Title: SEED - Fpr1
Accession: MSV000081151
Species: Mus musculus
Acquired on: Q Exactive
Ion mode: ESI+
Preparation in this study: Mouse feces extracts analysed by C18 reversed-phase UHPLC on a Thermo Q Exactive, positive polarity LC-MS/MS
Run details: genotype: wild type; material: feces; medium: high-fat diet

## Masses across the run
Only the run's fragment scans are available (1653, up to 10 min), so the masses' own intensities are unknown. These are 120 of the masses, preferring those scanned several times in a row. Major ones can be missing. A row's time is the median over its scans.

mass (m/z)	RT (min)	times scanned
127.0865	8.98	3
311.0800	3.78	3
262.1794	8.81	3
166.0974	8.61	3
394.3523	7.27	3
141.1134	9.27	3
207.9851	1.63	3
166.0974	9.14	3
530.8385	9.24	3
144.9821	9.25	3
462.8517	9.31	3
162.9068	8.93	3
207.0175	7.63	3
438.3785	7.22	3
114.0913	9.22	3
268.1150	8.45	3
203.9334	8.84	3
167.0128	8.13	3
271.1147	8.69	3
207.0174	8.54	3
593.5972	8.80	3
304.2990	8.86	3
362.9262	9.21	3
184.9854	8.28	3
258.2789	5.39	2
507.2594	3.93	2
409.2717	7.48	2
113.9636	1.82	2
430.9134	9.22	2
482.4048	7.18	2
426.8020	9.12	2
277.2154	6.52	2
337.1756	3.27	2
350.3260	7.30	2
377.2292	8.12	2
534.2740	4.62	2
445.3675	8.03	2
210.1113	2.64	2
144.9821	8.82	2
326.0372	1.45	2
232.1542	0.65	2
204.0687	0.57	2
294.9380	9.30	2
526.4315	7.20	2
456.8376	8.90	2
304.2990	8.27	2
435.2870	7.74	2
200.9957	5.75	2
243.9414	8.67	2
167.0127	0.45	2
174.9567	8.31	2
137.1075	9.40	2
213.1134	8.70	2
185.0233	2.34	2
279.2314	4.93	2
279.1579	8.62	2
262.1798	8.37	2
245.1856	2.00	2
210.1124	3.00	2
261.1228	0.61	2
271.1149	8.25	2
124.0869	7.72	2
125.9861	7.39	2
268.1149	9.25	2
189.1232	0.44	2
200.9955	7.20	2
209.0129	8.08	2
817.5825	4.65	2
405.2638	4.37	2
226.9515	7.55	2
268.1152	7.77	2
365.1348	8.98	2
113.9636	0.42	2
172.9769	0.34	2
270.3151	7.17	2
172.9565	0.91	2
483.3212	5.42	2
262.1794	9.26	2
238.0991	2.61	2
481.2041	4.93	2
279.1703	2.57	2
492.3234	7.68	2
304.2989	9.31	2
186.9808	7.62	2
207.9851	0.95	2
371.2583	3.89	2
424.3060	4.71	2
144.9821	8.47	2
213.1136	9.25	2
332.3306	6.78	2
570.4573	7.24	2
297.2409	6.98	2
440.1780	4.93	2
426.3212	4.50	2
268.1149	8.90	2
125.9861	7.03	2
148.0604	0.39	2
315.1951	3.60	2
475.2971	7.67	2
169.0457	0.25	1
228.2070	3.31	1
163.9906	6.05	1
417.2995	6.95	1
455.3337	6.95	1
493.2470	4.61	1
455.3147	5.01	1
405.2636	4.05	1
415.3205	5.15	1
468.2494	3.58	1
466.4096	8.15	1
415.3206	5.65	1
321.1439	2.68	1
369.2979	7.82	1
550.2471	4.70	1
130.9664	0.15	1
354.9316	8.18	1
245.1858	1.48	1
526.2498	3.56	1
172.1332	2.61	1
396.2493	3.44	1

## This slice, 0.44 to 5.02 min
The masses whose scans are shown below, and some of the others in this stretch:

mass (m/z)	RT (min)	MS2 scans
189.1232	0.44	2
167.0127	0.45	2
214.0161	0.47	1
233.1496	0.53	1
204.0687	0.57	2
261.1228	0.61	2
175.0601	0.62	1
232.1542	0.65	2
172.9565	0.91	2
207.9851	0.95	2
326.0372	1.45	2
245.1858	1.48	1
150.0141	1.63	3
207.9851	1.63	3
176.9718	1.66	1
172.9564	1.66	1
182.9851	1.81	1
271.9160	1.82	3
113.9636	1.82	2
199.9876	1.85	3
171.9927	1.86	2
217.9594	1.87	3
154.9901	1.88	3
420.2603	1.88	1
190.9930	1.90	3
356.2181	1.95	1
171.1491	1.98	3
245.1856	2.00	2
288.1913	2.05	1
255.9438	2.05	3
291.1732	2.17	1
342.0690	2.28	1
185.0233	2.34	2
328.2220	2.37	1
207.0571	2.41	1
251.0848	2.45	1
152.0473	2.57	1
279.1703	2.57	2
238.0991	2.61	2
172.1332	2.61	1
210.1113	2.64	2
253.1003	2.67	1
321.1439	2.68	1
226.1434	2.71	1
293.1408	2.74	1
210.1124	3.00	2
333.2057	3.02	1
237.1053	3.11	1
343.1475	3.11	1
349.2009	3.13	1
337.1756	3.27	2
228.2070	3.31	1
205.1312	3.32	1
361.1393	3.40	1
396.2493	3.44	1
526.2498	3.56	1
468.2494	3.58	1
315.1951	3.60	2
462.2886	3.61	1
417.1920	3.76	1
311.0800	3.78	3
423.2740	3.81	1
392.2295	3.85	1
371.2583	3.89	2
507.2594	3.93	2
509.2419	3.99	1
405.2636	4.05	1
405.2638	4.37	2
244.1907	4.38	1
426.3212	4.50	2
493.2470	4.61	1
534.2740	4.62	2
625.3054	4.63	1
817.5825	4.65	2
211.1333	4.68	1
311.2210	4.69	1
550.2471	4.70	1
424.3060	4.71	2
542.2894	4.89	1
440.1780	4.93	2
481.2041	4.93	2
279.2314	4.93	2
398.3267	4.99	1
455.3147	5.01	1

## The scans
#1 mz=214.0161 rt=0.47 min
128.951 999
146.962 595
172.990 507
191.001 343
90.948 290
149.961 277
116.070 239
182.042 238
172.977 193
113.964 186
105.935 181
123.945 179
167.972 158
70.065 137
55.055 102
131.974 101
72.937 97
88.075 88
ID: Likely inorganic or metal-containing ion. Estimated probability 0.65.

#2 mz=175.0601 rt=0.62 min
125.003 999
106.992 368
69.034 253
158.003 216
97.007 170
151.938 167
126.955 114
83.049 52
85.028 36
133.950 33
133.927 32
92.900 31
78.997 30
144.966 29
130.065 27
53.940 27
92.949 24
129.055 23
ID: Tentative composition C7H11O5+. This spectrum alone may not be enough to confirm it. Much of the strong signal is not assigned to this ion.

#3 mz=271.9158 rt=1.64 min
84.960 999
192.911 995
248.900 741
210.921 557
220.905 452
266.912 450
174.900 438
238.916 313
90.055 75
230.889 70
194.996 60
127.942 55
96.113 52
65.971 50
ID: Likely inorganic or metal-containing ion. Estimated probability 0.80.

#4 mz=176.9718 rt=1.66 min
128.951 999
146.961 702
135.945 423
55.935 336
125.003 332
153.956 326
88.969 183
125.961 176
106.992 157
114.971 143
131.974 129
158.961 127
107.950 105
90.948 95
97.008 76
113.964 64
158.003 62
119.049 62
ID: Likely inorganic or metal-containing ion. Estimated probability 0.80.

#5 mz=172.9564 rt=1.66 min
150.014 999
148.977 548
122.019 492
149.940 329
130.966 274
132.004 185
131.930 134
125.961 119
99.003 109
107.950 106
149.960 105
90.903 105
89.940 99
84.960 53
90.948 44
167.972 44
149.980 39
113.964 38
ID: Likely inorganic or metal-containing ion. A better scan would help confirm this. Estimated probability 0.78.

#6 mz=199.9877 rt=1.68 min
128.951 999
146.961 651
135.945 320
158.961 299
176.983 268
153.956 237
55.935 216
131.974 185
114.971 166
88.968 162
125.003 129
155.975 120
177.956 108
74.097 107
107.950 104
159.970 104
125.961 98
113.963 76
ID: Likely inorganic or metal-containing ion. Estimated probability 0.80.

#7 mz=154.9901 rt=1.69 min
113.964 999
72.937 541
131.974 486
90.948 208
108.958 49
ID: Likely inorganic or metal-containing ion. Estimated probability 0.80.

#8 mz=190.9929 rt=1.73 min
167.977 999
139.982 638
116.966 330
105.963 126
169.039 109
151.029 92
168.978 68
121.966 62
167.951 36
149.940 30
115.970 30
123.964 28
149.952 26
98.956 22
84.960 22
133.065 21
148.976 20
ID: Likely inorganic or metal-containing ion. Estimated probability 0.80.

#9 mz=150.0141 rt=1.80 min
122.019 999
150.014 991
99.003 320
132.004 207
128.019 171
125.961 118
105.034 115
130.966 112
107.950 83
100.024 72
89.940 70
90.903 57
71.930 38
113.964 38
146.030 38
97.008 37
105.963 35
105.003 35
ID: Neutral losses: H2O to 132.004, CO to 122.019. No confident formula. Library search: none.

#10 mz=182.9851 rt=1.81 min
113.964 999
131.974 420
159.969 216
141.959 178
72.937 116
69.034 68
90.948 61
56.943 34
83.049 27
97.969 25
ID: Likely inorganic or metal-containing ion. Estimated probability 0.80.

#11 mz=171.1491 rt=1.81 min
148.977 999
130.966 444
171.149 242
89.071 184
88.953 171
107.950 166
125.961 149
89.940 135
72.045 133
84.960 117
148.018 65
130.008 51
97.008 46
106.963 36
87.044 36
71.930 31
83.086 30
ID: Tentative composition C9H19N2O+. Much of the strong signal is not assigned to this ion.

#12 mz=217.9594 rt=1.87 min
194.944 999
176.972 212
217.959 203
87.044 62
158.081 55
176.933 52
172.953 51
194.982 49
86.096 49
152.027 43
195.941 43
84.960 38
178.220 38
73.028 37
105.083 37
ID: Likely inorganic or metal-containing ion. Estimated probability 0.80.

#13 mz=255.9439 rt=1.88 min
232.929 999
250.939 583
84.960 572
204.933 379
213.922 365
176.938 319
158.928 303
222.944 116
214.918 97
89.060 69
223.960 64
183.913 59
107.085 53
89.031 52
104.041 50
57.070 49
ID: Likely inorganic or metal-containing ion. Estimated probability 0.80.

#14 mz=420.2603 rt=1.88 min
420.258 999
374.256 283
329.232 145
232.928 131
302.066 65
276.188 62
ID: Tentative composition C21H34N5O4+. Estimated probability 0.54.
Peak assignments:
- 329.232: C19H29N4O+ (loss of C2H5NO3)
- 374.256: C20H32N5O2+ (loss of CH2O2)
- 420.258: C21H34N5O4+ precursor

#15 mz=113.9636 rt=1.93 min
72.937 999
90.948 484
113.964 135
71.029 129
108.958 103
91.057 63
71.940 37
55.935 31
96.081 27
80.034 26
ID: Probably not a sample metabolite as such: iron adduct ion, FeC2H4NO+. Estimated probability 0.97.

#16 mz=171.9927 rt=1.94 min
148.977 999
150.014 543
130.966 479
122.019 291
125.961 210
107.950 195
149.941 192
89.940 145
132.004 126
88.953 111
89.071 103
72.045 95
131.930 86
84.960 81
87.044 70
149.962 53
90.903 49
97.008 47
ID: Likely inorganic or metal-containing ion. Estimated probability 0.80.

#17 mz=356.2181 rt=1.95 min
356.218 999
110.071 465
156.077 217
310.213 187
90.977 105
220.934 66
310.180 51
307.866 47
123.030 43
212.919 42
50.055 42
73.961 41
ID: Likely formula C17H29N3O5 ([M+H]+, ion C17H30N3O5+). Estimated probability 0.81. Likely class: Carboxylic acids and derivatives. A better scan would help confirm this.
Peak assignments:
- 110.071: C5H8N3+
- 156.077: C6H10N3O2+
- 310.213: C16H28N3O3+ (loss of CH2O2)
- 356.218: C17H30N3O5+ precursor

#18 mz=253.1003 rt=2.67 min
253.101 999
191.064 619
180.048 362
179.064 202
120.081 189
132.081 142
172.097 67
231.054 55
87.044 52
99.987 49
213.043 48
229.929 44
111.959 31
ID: Tentative composition C12H17N2O2S+. Estimated probability 0.86.
Peak assignments:
- 87.044: C4H7O2+
- 120.081: C8H10N+
- 132.081: C9H10N+
- 179.064: C9H11N2S+ (loss of C3H6O2)
- 180.048: C9H10NOS+ (loss of C3H7NO)
- 191.064: C10H11N2S+ (loss of C2H6O2)
- 253.101: C12H17N2O2S+ precursor

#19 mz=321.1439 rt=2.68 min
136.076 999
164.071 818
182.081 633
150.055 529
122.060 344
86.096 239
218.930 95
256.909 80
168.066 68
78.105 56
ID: The ion is C16H21N2O5+. A better scan would help confirm this. Estimated probability 0.96.
Peak assignments:
- 86.096: C5H12N+
- 122.060: C7H8NO+
- 136.076: C8H10NO+
- 150.055: C8H8NO2+
- 164.071: C9H10NO2+
- 168.066: C8H10NO3+
- 182.081: C9H12NO3+

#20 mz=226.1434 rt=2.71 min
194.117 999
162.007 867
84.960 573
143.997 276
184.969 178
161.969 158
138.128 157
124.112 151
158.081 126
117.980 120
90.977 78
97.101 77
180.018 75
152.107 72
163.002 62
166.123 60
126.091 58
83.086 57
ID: Likely formula C12H19NO3 ([M+H]+, ion C12H20NO3+). Much of the strong signal is not assigned to this ion.

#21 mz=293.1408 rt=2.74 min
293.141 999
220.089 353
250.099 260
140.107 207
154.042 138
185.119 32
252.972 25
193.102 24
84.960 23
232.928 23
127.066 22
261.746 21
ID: Tentative formulas, best first: C16H22ClN2O+, score 0.56; C15H22N2O2P+, score 0.11. The first would be C16H21ClN2O as [M+H]+. If C16H22ClN2O+: assigned product ions: 250.099 C14H17ClNO+, 220.089 C13H15ClN+, 154.042 C8H9ClN+, 140.107 C8H14NO+. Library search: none.

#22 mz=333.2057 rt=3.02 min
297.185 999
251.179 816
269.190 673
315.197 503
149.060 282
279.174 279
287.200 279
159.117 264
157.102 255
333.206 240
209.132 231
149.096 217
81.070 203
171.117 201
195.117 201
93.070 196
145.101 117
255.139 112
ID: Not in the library, but it fragments like 14-Hydroxy-Parthenolide (C=C1C(=O)OC2C1CCC(CO)=CCCC1(C)OC21) offset by +68.0626 = +C5H8. Ion C20H29O4+, neutral C20H28O4. The link is tentative.
Peak assignments:
- 81.070: C6H9+
- 93.070: C7H9+
- 145.101: C11H13+
- 149.060: C9H9O2+
- 157.102: C12H13+
- 159.117: C12H15+
- 171.117: C13H15+
- 251.179: C19H23+
- 255.139: C17H19O2+
- 269.190: C19H25O+ (loss of CH2O2 + H2O)
- 279.174: C20H23O+ (loss of 3 H2O)
- 287.200: C19H27O2+ (loss of CH2O2)
- 297.185: C20H25O2+ (loss of 2 H2O)
- 315.197: C20H27O3+ (loss of H2O)
- 333.206: C20H29O4+ precursor

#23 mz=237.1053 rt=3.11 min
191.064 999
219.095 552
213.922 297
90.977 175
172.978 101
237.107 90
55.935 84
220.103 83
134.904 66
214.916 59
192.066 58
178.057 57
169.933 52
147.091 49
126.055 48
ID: Tentative composition C12H17N2OS+. Estimated probability 0.56.
Peak assignments:
- 147.091: C9H11N2+ (loss of C3H6OS)
- 191.064: C10H11N2S+ (loss of C2H6O)
- 219.095: C12H15N2S+ (loss of H2O)
- 237.107: C12H17N2OS+ precursor

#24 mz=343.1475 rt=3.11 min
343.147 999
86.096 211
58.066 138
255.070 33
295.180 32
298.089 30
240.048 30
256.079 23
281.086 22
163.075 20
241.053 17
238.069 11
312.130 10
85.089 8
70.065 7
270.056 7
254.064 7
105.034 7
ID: Likely formula C19H22N2O2S ([M+H]+, ion C19H23N2O2S+). Estimated probability 0.92.
Chance of each structure for C19H22N2O2S [M+H]+:
- CC(=O)c1ccc2c(c1)N(CCCN(C)C)c1ccccc1S2=O (in silico): 0.18
- something else: 0.82
Peak assignments:
- 58.066: C3H8N+
- 86.096: C5H12N+
- 163.075: C10H11O2+
- 238.069: C15H12NS+
- 240.048: C14H10NOS+
- 255.070: C15H13NOS+•
- 256.079: C15H14NOS+ (loss of C4H9NO)
- 281.086: C17H15NOS+•
- 295.180: C19H23N2O+ (loss of OS)
- 298.089: C17H16NO2S+ (loss of C2H7N)
- 343.147: C19H23N2O2S+ precursor

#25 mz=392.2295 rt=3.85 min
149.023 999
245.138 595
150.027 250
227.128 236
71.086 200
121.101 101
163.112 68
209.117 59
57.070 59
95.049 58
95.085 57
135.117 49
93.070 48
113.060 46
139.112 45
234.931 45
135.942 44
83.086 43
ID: By mass alone: 163.112 C11H15O+, 121.101 C9H13+, 95.085 C7H11+, 95.049 C6H7O+, 71.086 C5H11+, 57.070 C4H9+. No confident formula. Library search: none.

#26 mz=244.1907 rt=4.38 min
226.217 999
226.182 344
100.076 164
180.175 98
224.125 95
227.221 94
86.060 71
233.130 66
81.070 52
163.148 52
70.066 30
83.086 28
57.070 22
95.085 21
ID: Tentative composition C13H26NO3+. Another ion of the same compound would help confirm this. Much of the strong signal is not assigned to this ion.

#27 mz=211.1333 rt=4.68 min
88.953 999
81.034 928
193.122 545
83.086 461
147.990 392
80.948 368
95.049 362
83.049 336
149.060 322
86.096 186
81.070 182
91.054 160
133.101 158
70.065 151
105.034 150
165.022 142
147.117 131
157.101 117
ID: Neutral losses: H2O to 193.122, 3 H2O to 157.101, CH2O2 + H2O to 147.117. By mass alone: 147.117 C11H15+, 133.101 C10H13+, 95.049 C6H7O+, 91.054 C7H7+, 86.096 C5H12N+, 83.086 C6H11+, 83.049 C5H7O+, 81.070 C6H9+, 81.034 C5H5O+. Often a marker: 91.054 (benzyl or tropylium), 86.096 (leucine or isoleucine immonium); isomers are possible. No confident formula. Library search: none.

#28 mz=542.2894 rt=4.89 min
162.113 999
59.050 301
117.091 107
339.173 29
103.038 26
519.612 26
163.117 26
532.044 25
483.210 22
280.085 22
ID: Tentative formulas, best first: C34H40NO5+, score 0.67; C26H44N3O7S+, score 0.14. If C34H40NO5+: fragments: 162.113 C7H16NO3+, 117.091 C6H13O2+, 59.050 C3H7O+. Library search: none.

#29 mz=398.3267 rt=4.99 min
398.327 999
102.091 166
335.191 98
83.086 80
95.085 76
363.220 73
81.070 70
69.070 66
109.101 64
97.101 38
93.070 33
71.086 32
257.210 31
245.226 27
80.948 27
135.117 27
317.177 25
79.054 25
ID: By mass alone: 135.117 C10H15+, 109.101 C8H13+, 102.091 C5H12NO+, 97.101 C7H13+, 95.085 C7H11+, 93.070 C7H9+, 83.086 C6H11+, 81.070 C6H9+, 79.054 C6H7+, 71.086 C5H11+, 69.070 C5H9+. No confident formula. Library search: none.

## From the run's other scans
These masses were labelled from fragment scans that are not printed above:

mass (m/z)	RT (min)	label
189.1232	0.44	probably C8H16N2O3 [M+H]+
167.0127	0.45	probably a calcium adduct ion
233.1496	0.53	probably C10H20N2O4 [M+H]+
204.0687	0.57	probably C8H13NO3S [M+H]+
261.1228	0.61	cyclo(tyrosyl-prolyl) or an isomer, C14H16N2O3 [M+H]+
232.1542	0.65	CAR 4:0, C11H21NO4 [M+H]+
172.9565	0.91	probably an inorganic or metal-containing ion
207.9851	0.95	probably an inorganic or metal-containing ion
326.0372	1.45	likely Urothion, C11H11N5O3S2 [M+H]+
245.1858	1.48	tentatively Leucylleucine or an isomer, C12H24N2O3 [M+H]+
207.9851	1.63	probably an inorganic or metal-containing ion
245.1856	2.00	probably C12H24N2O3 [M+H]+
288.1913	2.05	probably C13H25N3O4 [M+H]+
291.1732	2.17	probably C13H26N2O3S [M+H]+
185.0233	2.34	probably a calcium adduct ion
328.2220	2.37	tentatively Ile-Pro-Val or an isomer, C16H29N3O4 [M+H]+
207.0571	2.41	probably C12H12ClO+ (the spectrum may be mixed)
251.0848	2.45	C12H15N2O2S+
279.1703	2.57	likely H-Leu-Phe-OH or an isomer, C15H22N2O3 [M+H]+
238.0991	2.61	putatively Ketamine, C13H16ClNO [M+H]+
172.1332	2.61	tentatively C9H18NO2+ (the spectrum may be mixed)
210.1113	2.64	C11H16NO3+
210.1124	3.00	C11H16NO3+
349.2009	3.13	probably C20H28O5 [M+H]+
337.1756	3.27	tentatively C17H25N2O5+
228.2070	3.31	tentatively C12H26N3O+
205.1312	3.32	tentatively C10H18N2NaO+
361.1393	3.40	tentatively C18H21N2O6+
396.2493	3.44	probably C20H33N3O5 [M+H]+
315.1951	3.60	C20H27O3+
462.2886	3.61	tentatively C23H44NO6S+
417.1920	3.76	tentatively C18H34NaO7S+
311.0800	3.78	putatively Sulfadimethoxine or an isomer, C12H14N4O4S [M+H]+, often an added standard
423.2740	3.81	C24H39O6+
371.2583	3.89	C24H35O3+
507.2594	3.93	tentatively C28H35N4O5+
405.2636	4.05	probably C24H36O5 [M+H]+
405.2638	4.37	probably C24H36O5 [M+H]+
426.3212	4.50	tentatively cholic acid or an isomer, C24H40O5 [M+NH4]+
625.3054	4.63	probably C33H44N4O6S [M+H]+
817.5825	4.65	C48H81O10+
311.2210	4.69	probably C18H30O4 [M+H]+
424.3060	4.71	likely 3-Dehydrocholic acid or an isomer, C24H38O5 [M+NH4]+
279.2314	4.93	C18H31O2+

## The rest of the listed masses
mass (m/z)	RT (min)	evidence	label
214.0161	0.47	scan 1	probably an inorganic or metal-containing ion
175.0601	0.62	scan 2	tentatively C7H11O5+ (the spectrum may be mixed)
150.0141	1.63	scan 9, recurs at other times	unknown (perhaps background, or a peak's tail)
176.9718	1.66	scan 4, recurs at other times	probably an inorganic or metal-containing ion (perhaps background, or a peak's tail)
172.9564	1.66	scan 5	probably an inorganic or metal-containing ion
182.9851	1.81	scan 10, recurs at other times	probably an inorganic or metal-containing ion (perhaps background, or a peak's tail)
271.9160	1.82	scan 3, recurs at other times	probably an inorganic or metal-containing ion (perhaps background, or a peak's tail)
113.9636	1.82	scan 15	probably an iron adduct ion
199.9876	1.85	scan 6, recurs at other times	probably an inorganic or metal-containing ion (perhaps background, or a peak's tail)
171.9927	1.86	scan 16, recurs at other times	probably an inorganic or metal-containing ion (perhaps background, or a peak's tail)
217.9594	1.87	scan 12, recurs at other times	probably an inorganic or metal-containing ion (perhaps background, or a peak's tail)
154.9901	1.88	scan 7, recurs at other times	probably an inorganic or metal-containing ion (perhaps background, or a peak's tail)
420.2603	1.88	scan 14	tentatively C21H34N5O4+
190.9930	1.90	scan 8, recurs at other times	probably an inorganic or metal-containing ion (perhaps background, or a peak's tail)
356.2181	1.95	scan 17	probably C17H29N3O5 [M+H]+
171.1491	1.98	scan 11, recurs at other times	tentatively C9H19N2O+ (the spectrum may be mixed) (perhaps background, or a peak's tail)
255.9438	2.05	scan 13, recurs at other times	probably an inorganic or metal-containing ion (perhaps background, or a peak's tail)
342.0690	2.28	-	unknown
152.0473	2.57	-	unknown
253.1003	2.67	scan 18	tentatively C12H17N2O2S+
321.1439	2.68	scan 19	probably C16H21N2O5+
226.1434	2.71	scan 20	probably C12H19NO3 [M+H]+ (the spectrum may be mixed)
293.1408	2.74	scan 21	unknown
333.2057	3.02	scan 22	C20H29O4+
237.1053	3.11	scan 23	tentatively C12H17N2OS+
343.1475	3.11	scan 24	probably C19H22N2O2S [M+H]+
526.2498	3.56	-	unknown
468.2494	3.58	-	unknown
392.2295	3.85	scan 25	unknown
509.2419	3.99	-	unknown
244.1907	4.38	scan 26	tentatively C13H26NO3+ (the spectrum may be mixed)
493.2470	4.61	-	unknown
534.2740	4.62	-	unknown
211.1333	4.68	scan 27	unknown
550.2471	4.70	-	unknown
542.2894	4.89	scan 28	unknown
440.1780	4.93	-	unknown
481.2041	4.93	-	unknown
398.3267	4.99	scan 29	unknown
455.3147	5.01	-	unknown